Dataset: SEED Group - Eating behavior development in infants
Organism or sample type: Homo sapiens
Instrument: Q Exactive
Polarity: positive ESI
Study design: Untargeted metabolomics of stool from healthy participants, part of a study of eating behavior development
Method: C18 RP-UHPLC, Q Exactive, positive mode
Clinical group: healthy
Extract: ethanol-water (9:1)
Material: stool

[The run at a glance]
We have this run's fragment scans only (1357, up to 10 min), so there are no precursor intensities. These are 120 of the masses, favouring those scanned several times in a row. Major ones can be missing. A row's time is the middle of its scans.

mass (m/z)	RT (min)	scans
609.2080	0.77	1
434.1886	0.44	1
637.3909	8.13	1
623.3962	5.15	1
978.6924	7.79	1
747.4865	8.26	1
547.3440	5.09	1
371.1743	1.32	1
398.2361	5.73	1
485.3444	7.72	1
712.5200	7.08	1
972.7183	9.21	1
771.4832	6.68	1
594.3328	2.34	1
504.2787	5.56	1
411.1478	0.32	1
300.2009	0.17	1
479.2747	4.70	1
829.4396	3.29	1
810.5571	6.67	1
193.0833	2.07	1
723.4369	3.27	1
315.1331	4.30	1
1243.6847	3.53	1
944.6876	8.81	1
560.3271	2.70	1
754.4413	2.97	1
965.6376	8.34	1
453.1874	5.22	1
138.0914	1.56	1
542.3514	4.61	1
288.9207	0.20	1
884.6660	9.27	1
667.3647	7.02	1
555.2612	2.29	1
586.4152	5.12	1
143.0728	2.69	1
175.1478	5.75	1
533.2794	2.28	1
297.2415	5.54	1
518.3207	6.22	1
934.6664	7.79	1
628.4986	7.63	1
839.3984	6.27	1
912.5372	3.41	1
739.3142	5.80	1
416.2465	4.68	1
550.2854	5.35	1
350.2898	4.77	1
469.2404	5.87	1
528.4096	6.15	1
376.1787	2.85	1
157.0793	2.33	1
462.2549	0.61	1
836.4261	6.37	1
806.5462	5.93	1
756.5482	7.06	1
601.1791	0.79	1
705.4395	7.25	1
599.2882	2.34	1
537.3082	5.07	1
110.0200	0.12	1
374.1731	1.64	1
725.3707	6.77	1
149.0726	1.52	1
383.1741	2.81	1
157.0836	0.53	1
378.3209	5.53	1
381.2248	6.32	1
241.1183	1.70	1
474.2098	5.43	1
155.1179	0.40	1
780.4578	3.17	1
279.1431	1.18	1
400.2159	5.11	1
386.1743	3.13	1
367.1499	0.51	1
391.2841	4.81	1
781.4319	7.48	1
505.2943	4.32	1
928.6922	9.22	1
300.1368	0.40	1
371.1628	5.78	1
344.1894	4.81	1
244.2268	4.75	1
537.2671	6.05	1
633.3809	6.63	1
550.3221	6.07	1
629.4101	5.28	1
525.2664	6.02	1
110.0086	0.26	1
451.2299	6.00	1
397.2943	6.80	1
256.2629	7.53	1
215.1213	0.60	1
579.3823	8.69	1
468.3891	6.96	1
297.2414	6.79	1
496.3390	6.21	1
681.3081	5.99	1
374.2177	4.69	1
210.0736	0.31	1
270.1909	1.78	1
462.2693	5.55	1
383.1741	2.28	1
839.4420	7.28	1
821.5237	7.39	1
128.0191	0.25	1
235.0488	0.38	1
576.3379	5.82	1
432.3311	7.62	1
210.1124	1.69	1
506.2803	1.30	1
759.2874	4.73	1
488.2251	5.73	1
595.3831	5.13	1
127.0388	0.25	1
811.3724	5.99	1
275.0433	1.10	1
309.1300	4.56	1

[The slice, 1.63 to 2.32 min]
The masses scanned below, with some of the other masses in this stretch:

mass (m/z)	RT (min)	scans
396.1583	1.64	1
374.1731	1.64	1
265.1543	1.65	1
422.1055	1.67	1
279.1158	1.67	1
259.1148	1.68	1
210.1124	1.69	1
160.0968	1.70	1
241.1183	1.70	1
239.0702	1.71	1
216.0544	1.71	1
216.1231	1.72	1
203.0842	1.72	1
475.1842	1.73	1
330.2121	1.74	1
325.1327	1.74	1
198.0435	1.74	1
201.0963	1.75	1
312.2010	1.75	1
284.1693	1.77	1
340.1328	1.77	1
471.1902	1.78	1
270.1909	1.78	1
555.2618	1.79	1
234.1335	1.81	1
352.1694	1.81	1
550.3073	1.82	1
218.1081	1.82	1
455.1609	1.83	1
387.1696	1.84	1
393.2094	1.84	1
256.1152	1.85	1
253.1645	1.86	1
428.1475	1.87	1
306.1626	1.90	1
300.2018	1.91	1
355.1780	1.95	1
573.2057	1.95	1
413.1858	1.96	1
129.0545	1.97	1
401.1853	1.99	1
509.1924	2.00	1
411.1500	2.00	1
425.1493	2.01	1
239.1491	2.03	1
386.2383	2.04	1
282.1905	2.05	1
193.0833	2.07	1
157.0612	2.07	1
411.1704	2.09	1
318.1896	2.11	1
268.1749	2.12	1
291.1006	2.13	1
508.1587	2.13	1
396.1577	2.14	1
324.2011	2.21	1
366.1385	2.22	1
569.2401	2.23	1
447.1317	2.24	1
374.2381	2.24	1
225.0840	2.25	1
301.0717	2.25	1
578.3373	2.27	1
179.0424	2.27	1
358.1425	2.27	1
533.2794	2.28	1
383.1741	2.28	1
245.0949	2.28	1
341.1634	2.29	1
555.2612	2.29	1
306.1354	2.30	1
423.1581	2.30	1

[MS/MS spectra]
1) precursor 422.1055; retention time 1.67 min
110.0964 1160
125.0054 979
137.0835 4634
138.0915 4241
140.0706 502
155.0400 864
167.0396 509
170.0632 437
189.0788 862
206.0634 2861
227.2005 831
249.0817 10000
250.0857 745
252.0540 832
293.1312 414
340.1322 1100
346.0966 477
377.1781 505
Ion formula probably C17H21NNaO10+. This ion alone may not settle the call.
Peak formulas, by exact mass:
  110.0964 C7H12N+
  137.0835 C8H11NO+•
  138.0915 C8H12NO+
  140.0706 C7H10NO2+
  206.0634 C5H13NNaO6+

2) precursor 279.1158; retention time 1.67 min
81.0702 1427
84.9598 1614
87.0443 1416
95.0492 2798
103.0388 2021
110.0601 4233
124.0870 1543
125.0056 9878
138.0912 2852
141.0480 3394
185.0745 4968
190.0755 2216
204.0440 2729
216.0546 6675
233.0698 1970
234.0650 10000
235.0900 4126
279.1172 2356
Fragments with one fitting formula: 110.0601 C6H8NO+, 95.0492 C6H7O+, 87.0443 C4H7O2+, 81.0702 C6H9+. Formula: undetermined. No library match.

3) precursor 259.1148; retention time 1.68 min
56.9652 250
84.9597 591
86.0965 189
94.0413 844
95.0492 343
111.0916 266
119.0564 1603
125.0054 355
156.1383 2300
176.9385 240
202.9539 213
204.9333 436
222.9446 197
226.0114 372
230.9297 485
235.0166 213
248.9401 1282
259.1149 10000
The ion is C10H20NaO6+. This ion alone may not settle the call.

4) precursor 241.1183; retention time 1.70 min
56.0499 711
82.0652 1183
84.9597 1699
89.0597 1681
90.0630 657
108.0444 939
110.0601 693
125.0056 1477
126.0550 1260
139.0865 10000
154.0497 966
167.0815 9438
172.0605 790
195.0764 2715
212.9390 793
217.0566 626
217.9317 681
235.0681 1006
C11H17N2O4+; most likely C11H16N2O4 as [M+H]+. No structure assigned.
Peak formulas, by exact mass:
  56.0499 C3H6N+ (C8H11NO4 lost)
  82.0652 C5H8N+ (C6H9NO4 lost)
  89.0597 C4H9O2+ (C7H8N2O2 lost)
  108.0444 C6H6NO+ (C5H11NO3 lost)
  110.0601 C6H8NO+ (C5H9NO3 lost)
  126.0550 C6H8NO2+ (C5H9NO2 lost)
  139.0865 C7H11N2O+ (C4H6O3 lost)
  154.0497 C7H8NO3+ (C4H9NO lost)
  167.0815 C8H11N2O2+ (C3H6O2 lost)
  172.0605 C7H10NO4+ (C4H7N lost)
  195.0764 C9H11N2O3+ (C2H6O lost)

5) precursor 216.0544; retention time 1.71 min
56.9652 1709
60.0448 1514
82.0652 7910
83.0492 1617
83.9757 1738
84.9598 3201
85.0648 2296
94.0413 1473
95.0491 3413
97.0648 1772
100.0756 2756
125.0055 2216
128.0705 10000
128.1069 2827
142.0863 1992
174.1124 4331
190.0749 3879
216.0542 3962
Fragments with one fitting formula: 142.0863 C7H12NO2+, 97.0648 C6H9O+, 95.0491 C6H7O+, 85.0648 C5H9O+, 83.0492 C5H7O+, 82.0652 C5H8N+, 60.0448 C2H6NO+. Formula: undetermined. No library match.

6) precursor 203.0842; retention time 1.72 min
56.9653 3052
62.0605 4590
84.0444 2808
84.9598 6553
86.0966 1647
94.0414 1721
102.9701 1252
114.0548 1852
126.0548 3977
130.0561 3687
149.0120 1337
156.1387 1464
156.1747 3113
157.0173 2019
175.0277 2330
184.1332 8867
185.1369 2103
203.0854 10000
Fragments with one fitting formula: 114.0548 C5H8NO2+, 86.0966 C5H12N+, 84.0444 C4H6NO+, 62.0605 C2H8NO+. Formula: undetermined. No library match.

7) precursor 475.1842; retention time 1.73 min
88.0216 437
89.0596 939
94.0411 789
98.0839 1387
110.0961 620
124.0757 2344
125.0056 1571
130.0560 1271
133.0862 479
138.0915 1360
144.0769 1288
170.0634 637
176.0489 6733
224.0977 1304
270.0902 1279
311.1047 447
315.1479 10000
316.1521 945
Fragments with one fitting formula: 138.0915 C8H12NO+, 124.0757 C7H10NO+, 110.0961 C7H12N+, 89.0596 C4H9O2+. Formula: undetermined. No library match.

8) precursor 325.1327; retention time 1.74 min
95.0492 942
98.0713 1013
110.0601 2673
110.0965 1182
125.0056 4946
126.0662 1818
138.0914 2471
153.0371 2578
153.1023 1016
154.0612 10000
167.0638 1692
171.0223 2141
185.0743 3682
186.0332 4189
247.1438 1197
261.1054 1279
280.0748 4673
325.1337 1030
C14H21N4O3S+; most likely C14H20N4O3S as [M+H]+. No structure assigned. Likely class: Organonitrogen compounds.
Structure candidates for C14H20N4O3S [M+H]+, most likely first:
  CN(C)Cc1ccc(CSCCNc2[nH]ccc2[N+](=O)[O-])o1 0.43
  other 0.57
Peak formulas, by exact mass:
  95.0492 C6H7O+
  98.0713 C4H8N3+
  110.0601 C6H8NO+
  110.0965 C7H12N+
  125.0056 C6H5OS+
  126.0662 C5H8N3O+ (C9H13NO2S lost)
  138.0914 C8H12NO+ (C6H9N3O2S lost)
  153.0371 C8H9OS+ (C6H12N4O2 lost)
  153.1023 C8H13N2O+ (C6H8N2O2S lost)
  154.0612 C6H8N3O2+ (C8H13NOS lost)
  167.0638 C8H11N2S+ (C6H10N2O3 lost)
  185.0743 C8H13N2OS+ (C6H8N2O2 lost)
  186.0332 C6H8N3O2S+ (C8H13NO lost)
  247.1438 C14H19N2O2+ (H2N2OS lost)
  280.0748 C12H14N3O3S+ (C2H7N lost)
  325.1337 C14H21N4O3S+ precursor

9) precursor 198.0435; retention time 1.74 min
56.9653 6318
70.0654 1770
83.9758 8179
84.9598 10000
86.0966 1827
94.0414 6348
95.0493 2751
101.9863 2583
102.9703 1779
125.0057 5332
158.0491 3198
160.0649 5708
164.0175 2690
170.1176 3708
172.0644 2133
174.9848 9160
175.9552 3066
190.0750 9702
Fragments with one fitting formula: 95.0493 C6H7O+, 70.0654 C4H8N+. Formula: undetermined. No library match.

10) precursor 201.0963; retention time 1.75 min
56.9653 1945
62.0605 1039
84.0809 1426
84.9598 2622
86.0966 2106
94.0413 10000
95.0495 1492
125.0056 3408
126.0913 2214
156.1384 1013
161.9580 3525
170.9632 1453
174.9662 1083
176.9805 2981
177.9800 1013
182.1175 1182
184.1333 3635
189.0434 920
Fragments with one fitting formula: 95.0495 C6H7O+, 62.0605 C2H8NO+. Formula: undetermined. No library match.

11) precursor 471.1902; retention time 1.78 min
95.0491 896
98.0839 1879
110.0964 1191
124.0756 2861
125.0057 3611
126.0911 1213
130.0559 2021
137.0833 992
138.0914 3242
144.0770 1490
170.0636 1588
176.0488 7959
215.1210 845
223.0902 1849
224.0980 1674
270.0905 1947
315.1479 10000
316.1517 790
Fragments with one fitting formula: 138.0914 C8H12NO+, 110.0964 C7H12N+, 95.0491 C6H7O+. Formula: undetermined. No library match.

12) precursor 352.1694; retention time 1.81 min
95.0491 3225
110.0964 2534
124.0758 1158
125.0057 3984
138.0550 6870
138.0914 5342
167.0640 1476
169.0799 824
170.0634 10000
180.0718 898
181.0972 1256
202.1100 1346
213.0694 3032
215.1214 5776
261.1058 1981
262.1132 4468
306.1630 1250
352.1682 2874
Precursor loses CH2O2 to 306.1630, C3H9NO2 to 261.1058. Fragments with one fitting formula: 138.0914 C8H12NO+, 138.0550 C7H8NO2+, 124.0758 C7H10NO+, 110.0964 C7H12N+, 95.0491 C6H7O+. Candidate ion formulas, none certain: C17H26N3O3S+, score 0.47. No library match.

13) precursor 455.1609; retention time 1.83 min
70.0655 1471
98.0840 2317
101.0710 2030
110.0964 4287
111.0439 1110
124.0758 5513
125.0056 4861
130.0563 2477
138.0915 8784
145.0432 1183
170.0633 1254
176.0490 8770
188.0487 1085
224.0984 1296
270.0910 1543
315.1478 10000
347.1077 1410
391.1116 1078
Fragments with one fitting formula: 138.0915 C8H12NO+, 124.0758 C7H10NO+, 110.0964 C7H12N+, 101.0710 C4H9N2O+, 70.0655 C4H8N+. Formula: undetermined. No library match.

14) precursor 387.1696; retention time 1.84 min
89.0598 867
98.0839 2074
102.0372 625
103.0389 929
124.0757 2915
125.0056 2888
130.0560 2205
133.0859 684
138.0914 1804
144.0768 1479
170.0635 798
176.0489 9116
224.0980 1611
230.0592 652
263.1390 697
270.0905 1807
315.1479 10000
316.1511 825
Fragments with one fitting formula: 138.0914 C8H12NO+, 124.0757 C7H10NO+, 103.0389 C4H7O3+, 89.0598 C4H9O2+. Candidate ion formulas, none certain: C16H27N4O5S+, score 0.11. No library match.

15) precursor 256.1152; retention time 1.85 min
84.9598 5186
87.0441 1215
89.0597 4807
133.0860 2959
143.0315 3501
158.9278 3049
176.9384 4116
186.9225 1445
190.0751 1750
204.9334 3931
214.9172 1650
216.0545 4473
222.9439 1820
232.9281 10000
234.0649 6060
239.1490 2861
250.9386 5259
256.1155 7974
Ion formula probably C10H19NNaO5+. This ion alone may not settle the call. Some main peaks are unassigned, so the spectrum may be mixed.

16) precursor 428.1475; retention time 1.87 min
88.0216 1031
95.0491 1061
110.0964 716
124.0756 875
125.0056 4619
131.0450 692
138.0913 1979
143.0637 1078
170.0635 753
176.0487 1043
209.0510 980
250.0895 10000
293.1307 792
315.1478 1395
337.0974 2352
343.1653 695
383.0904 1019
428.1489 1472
Precursor loses C2H7N to 383.0904. Fragments with one fitting formula: 138.0913 C8H12NO+, 124.0756 C7H10NO+, 110.0964 C7H12N+, 95.0491 C6H7O+. Candidate ion formulas, none certain: C18H26N3O7S+, score 0.15. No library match.

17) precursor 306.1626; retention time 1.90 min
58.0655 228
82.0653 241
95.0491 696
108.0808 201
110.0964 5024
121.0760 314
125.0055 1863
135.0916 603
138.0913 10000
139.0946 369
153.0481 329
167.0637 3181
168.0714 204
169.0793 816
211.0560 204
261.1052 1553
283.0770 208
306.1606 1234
Ion formula probably C16H24N3OS+.
Structure candidates for C16H23N3OS [M+H]+, most likely first:
  CCOc1ccc(NC(=S)NN=C2CCCCC2C)cc1 0.08
  1-(cycloheptylideneamino)-3-(4-ethoxyphenyl)thiourea, CCOc1ccc(NC(=S)NN=C2CCCCCC2)cc1 0.04
  CCOc1ccc(NC(=S)NN=C2CCC(C)CC2)cc1 0.04
  other 0.84
Peak formulas, by exact mass:
  95.0491 C6H7O+
  110.0964 C7H12N+ (C9H12N2OS lost)
  125.0055 C6H5OS+ (C10H19N3 lost)
  135.0916 C8H11N2+ (C8H13NOS lost)
  138.0913 C8H12NO+ (C8H12N2S lost)
  167.0637 C8H11N2S+ (C8H13NO lost)
  169.0793 C8H13N2S+ (C8H11NO lost)
  261.1052 C14H17N2OS+ (C2H7N lost)
  306.1606 C16H24N3OS+ precursor

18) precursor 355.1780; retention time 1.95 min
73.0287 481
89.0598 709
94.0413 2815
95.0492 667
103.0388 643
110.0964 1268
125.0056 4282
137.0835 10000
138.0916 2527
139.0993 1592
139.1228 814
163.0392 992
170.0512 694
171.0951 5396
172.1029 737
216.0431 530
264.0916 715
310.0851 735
Fragments with one fitting formula: 139.1228 C8H15N2+, 138.0916 C8H12NO+, 110.0964 C7H12N+, 103.0388 C4H7O3+, 95.0492 C6H7O+, 89.0598 C4H9O2+. Formula: undetermined. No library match.

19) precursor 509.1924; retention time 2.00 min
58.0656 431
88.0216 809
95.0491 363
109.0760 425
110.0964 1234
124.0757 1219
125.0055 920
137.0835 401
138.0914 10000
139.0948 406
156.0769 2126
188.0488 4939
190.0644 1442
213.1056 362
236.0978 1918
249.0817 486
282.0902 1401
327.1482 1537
Fragments with one fitting formula: 138.0914 C8H12NO+, 124.0757 C7H10NO+, 110.0964 C7H12N+. Formula: undetermined. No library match.

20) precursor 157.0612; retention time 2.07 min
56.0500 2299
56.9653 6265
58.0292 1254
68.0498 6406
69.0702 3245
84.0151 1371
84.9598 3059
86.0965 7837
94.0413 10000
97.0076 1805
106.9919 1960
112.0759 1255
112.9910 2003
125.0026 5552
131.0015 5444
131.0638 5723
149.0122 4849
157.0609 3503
Fragments with one fitting formula: 69.0702 C5H9+, 68.0498 C4H6N+, 58.0292 C2H4NO+, 56.0500 C3H6N+. Formula: undetermined. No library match.

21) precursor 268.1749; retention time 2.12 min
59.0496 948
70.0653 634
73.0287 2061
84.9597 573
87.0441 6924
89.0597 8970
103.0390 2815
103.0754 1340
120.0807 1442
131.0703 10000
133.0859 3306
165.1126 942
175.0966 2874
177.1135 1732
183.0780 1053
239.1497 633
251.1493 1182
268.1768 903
The ion is C11H26NO6+.
Peak formulas, by exact mass:
  59.0496 C3H7O+
  73.0287 C3H5O2+
  87.0441 C4H7O2+
  89.0597 C4H9O2+ (C7H17NO4 lost)
  103.0390 C4H7O3+
  103.0754 C5H11O2+ (C6H15NO4 lost)
  131.0703 C6H11O3+
  165.1126 C7H17O4+ (C4H9NO2 lost)
  175.0966 C8H15O4+
  239.1497 C10H23O6+ (CH3N lost)
  251.1493 C11H23O6+ (NH3 lost)
  268.1768 C11H26NO6+ precursor

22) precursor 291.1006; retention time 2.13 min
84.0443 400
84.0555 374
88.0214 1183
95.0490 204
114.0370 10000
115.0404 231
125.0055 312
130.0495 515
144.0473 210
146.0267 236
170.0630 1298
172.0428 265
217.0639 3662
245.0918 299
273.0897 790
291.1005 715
C11H19N2O5S+; most likely C11H18N2O5S as [M+H]+. No structure assigned. Likely class: Carboxylic acids and derivatives.
Peak formulas, by exact mass:
  88.0214 C3H6NS+
  114.0370 C5H8NS+ (C6H11NO5 lost)
  130.0495 C5H8NO3+ (C6H11NO2S lost)
  170.0630 C8H12NOS+ (C3H7NO4 lost)
  217.0639 C8H13N2O3S+ (C3H6O2 lost)
  273.0897 C11H17N2O4S+ (H2O lost)
  291.1005 C11H19N2O5S+ precursor

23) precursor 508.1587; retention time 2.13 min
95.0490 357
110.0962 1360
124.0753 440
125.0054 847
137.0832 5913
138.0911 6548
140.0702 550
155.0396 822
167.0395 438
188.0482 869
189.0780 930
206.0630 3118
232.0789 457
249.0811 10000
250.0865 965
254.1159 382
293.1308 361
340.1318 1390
Fragments with one fitting formula: 110.0962 C7H12N+. Candidate ion formulas, none certain: C19H30N3O11S+, score 0.24. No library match.

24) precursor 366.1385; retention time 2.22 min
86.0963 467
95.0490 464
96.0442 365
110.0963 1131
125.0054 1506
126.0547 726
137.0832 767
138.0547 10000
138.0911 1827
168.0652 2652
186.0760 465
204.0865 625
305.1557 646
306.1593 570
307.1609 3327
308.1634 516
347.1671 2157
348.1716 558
C14H24NO10+; most likely C14H23NO10 as [M+H]+. No structure assigned. Likely class: Organooxygen compounds.
Structure candidates for C14H25NO11 [M+H-H2O]+, most likely first:
  Gal.beta.1-4GlcNAc, CC(=O)NC1C(O)OC(CO)C(OC2OC(CO)C(O)C(O)C2O)C1O 0.12
  Glycan Lacto-N-biose, CC(=O)NC1C(O)OC(CO)C(O)C1OC1OC(CO)C(O)C(O)C1O 0.06
  beta-GlcpNAc-(1->6)-Galp, CC(=O)NC1C(OCC2OC(O)C(O)C(O)C2O)OC(CO)C(O)C1O 0.05
  beta-Galf-(1->4)-GlcpNAc, CC(=O)NC1C(O)OC(CO)C(OC2OC(C(O)CO)C(O)C2O)C1O 0.03
  other 0.74
Peak formulas, by exact mass:
  86.0963 C5H12N+
  95.0490 C6H7O+
  110.0963 C7H12N+
  126.0547 C6H8NO2+
  138.0547 C7H8NO2+
  138.0911 C8H12NO+
  168.0652 C8H10NO3+ (C6H14O7 lost)
  186.0760 C8H12NO4+ (C6H12O6 lost)
  204.0865 C8H14NO5+ (C6H10O5 lost)

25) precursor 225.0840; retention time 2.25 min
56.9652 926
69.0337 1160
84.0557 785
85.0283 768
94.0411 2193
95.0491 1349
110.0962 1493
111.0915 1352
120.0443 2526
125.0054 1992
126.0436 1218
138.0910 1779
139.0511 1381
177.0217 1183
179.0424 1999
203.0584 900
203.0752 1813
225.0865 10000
Precursor loses C2H6O to 179.0424. Fragments with one fitting formula: 111.0915 C6H11N2+, 85.0283 C4H5O2+, 69.0337 C4H5O+. Formula: undetermined. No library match.

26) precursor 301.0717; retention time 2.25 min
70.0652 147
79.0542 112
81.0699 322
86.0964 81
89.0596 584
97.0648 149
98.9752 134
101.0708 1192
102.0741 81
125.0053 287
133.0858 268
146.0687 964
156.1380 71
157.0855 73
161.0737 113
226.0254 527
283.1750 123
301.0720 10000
[M+Na]+ of C12H14N4O2S, probably Sulfisomidine, Cc1cc(NS(=O)(=O)c2ccc(N)cc2)nc(C)n1. Likely class: Benzene and substituted derivatives.
Structure candidates for C12H14N4O2S [M+Na]+, most likely first:
  Sulfisomidine, Cc1cc(NS(=O)(=O)c2ccc(N)cc2)nc(C)n1 0.77
  other 0.23
Peak formulas, by exact mass:
  70.0652 C4H8N+
  79.0542 C6H7+
  81.0699 C6H9+
  97.0648 C6H9O+
  101.0708 C4H9N2O+
  125.0053 C6H5OS+ (C6H9N4NaO lost)
  146.0687 C6H9N3Na+ (C6H5NO2S lost)
  301.0720 C12H14N4NaO2S+ precursor

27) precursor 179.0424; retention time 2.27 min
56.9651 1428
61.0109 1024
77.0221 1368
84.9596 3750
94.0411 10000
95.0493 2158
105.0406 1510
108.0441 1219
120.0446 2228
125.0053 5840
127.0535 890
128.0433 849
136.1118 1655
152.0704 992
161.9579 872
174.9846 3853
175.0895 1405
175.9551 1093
Formula: undetermined. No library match.

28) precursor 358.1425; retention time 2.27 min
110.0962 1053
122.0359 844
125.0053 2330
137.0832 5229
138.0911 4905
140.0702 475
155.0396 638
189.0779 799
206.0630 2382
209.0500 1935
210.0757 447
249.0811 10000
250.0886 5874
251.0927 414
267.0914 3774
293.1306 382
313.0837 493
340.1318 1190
Reads as iron adduct ion (FeC16H30O5+).

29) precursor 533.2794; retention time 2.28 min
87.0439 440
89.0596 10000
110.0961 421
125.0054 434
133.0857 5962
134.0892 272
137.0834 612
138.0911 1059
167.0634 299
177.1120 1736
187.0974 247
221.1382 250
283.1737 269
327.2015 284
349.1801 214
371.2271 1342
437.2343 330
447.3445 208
C22H45O14+; most likely C22H44O14 as [M+H]+. No structure assigned. Likely class: Organooxygen compounds.
Structure candidates for C22H44O14 [M+H]+, most likely first:
  OCCOCCOCCOCCOCCOCCOCCOCCOC1OC(CO)C(O)C(O)C1O (in silico) 0.19
  other 0.81
Peak formulas, by exact mass:
  87.0439 C4H7O2+
  89.0596 C4H9O2+
  177.1120 C8H17O4+
  371.2271 C16H35O9+ (C6H10O5 lost)

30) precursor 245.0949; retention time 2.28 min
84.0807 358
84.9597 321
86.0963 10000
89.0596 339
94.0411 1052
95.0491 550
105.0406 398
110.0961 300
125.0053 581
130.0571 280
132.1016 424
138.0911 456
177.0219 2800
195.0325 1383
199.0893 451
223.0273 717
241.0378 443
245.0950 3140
Ion formula probably C10H17N2O3S+. Likely class: Carboxylic acids and derivatives.
Peak formulas, by exact mass:
  86.0963 C5H12N+ (C5H5NO3S lost)
  94.0411 C6H6O+•
  95.0491 C6H7O+ (C4H10N2O2S lost)
  125.0053 C6H5OS+ (C4H12N2O2 lost)
  132.1016 C6H14NO2+ (C4H3NOS lost)
  138.0911 C8H12NO+ (C2H5NO2S lost)
  199.0893 C9H15N2OS+ (CH2O2 lost)
  245.0950 C10H17N2O3S+ precursor

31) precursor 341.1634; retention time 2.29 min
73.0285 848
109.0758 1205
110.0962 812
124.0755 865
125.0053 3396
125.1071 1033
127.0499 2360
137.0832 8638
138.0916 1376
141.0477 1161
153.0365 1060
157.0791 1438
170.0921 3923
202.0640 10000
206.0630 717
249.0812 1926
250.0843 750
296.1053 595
Tentatively C=CCNC(=C[N+](=O)[O-])NCCSCc1ccc(CN(C)C)o1 or a related isomer (C15H24N4O3S, [M+H]+). Likely class: Organonitrogen compounds.
Peak formulas, by exact mass:
  73.0285 C3H5O2+
  109.0758 C6H9N2+
  110.0962 C7H12N+
  124.0755 C7H10NO+
  125.0053 C6H5OS+
  125.1071 C7H13N2+
  127.0499 C5H7N2O2+
  137.0832 C8H11NO+•
  138.0916 C8H12NO+
  141.0477 C6H9N2S+
  153.0365 C8H9OS+ (C7H16N4O2 lost)
  157.0791 C7H13N2S+ (C8H12N2O3 lost)
  170.0921 C7H12N3O2+ (C8H13NOS lost)
  202.0640 C7H12N3O2S+ (C8H13NO lost)
  206.0630 C11H12NOS+ (C4H13N3O2 lost)
  249.0812 C13H15NO2S+•
  296.1053 C13H18N3O3S+ (C2H7N lost)

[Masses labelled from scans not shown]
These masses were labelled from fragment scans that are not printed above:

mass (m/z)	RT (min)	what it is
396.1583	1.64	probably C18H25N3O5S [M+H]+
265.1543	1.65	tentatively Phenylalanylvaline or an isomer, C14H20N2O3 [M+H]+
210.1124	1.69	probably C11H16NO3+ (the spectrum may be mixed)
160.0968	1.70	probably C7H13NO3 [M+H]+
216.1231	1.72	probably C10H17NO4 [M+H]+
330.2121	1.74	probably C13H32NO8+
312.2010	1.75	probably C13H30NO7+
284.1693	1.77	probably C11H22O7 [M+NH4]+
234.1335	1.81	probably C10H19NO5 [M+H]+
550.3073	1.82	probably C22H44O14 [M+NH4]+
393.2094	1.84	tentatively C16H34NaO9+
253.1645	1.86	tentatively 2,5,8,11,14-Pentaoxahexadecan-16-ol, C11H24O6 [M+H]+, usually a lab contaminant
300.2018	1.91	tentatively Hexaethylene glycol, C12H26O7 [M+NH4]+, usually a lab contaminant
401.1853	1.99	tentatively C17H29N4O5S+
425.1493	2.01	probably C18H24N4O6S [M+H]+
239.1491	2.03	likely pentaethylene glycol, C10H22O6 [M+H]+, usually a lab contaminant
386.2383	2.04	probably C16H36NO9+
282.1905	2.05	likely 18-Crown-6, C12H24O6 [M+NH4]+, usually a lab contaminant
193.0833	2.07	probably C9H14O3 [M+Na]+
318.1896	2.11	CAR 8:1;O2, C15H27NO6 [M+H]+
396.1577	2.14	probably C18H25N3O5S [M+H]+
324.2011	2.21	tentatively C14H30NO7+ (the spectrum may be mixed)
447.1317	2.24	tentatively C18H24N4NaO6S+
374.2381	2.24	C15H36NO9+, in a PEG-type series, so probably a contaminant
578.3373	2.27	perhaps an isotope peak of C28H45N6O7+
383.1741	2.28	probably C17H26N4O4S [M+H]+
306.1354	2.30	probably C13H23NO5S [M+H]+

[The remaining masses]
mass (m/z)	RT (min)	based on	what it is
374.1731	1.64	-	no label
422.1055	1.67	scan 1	tentatively C17H21NNaO10+
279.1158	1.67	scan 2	no label
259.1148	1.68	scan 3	probably C10H20NaO6+
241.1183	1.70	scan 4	probably C11H16N2O4 [M+H]+
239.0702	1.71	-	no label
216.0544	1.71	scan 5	no label
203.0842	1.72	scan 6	no label
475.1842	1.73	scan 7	no label
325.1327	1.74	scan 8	probably C14H20N4O3S [M+H]+
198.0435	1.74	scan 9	no label
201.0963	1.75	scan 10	no label
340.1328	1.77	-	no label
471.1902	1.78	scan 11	no label
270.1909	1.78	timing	probably [M+NH4]+ of the molecule that gives 253.1645 (tentatively 2,5,8,11,14-Pentaoxahexadecan-16-ol), usually a lab contaminant
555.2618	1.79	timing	probably [M+Na]+ of the molecule that gives 550.3073 (C22H44O14)
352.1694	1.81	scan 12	no label
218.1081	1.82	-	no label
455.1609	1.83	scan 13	no label
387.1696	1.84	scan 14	no label
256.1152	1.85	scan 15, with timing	probably [M+Na]+ of the molecule that gives 234.1335 (C10H19NO5)
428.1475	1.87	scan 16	no label
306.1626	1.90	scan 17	tentatively C16H24N3OS+
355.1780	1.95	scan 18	no label
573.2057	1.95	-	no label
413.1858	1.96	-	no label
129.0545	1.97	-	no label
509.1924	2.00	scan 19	no label
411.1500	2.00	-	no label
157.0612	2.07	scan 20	no label
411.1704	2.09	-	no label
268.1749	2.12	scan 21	C11H26NO6+
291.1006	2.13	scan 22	probably C11H18N2O5S [M+H]+
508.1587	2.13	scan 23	no label
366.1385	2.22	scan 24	probably C14H23NO10 [M+H]+
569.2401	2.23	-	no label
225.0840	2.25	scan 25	no label
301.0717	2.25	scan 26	likely Sulfisomidine, C12H14N4O2S [M+Na]+, often an added standard
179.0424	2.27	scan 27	no label
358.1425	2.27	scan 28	probably an iron adduct ion
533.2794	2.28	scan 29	probably C22H44O14 [M+H]+
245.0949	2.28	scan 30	tentatively C10H17N2O3S+
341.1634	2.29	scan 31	tentatively C=CCNC(=C[N+](=O)[O-])NCCSCc1ccc(CN(C)C)o1 or an isomer, C15H24N4O3S [M+H]+
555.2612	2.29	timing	probably [M+Na]+ of the molecule that gives 533.2794 (C22H44O14)
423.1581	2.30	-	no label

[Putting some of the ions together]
- At 1.81 min, 2 masses probably come from one molecule, C10H19NO5: 234.1335 [M+H]+ and 256.1152 [M+Na]+.
- At 1.82 min, 2 masses probably come from one molecule, C22H44O14: 550.3073 [M+NH4]+ and 555.2618 [M+Na]+.
- At 1.86 min, 2 masses probably come from one molecule, tentatively 2,5,8,11,14-Pentaoxahexadecan-16-ol (C11H24O6), usually a lab contaminant: 253.1645 [M+H]+ and 270.1909 [M+NH4]+.
- At 2.28 min, 2 masses probably come from one molecule, C22H44O14: 533.2794 [M+H]+ and 555.2612 [M+Na]+.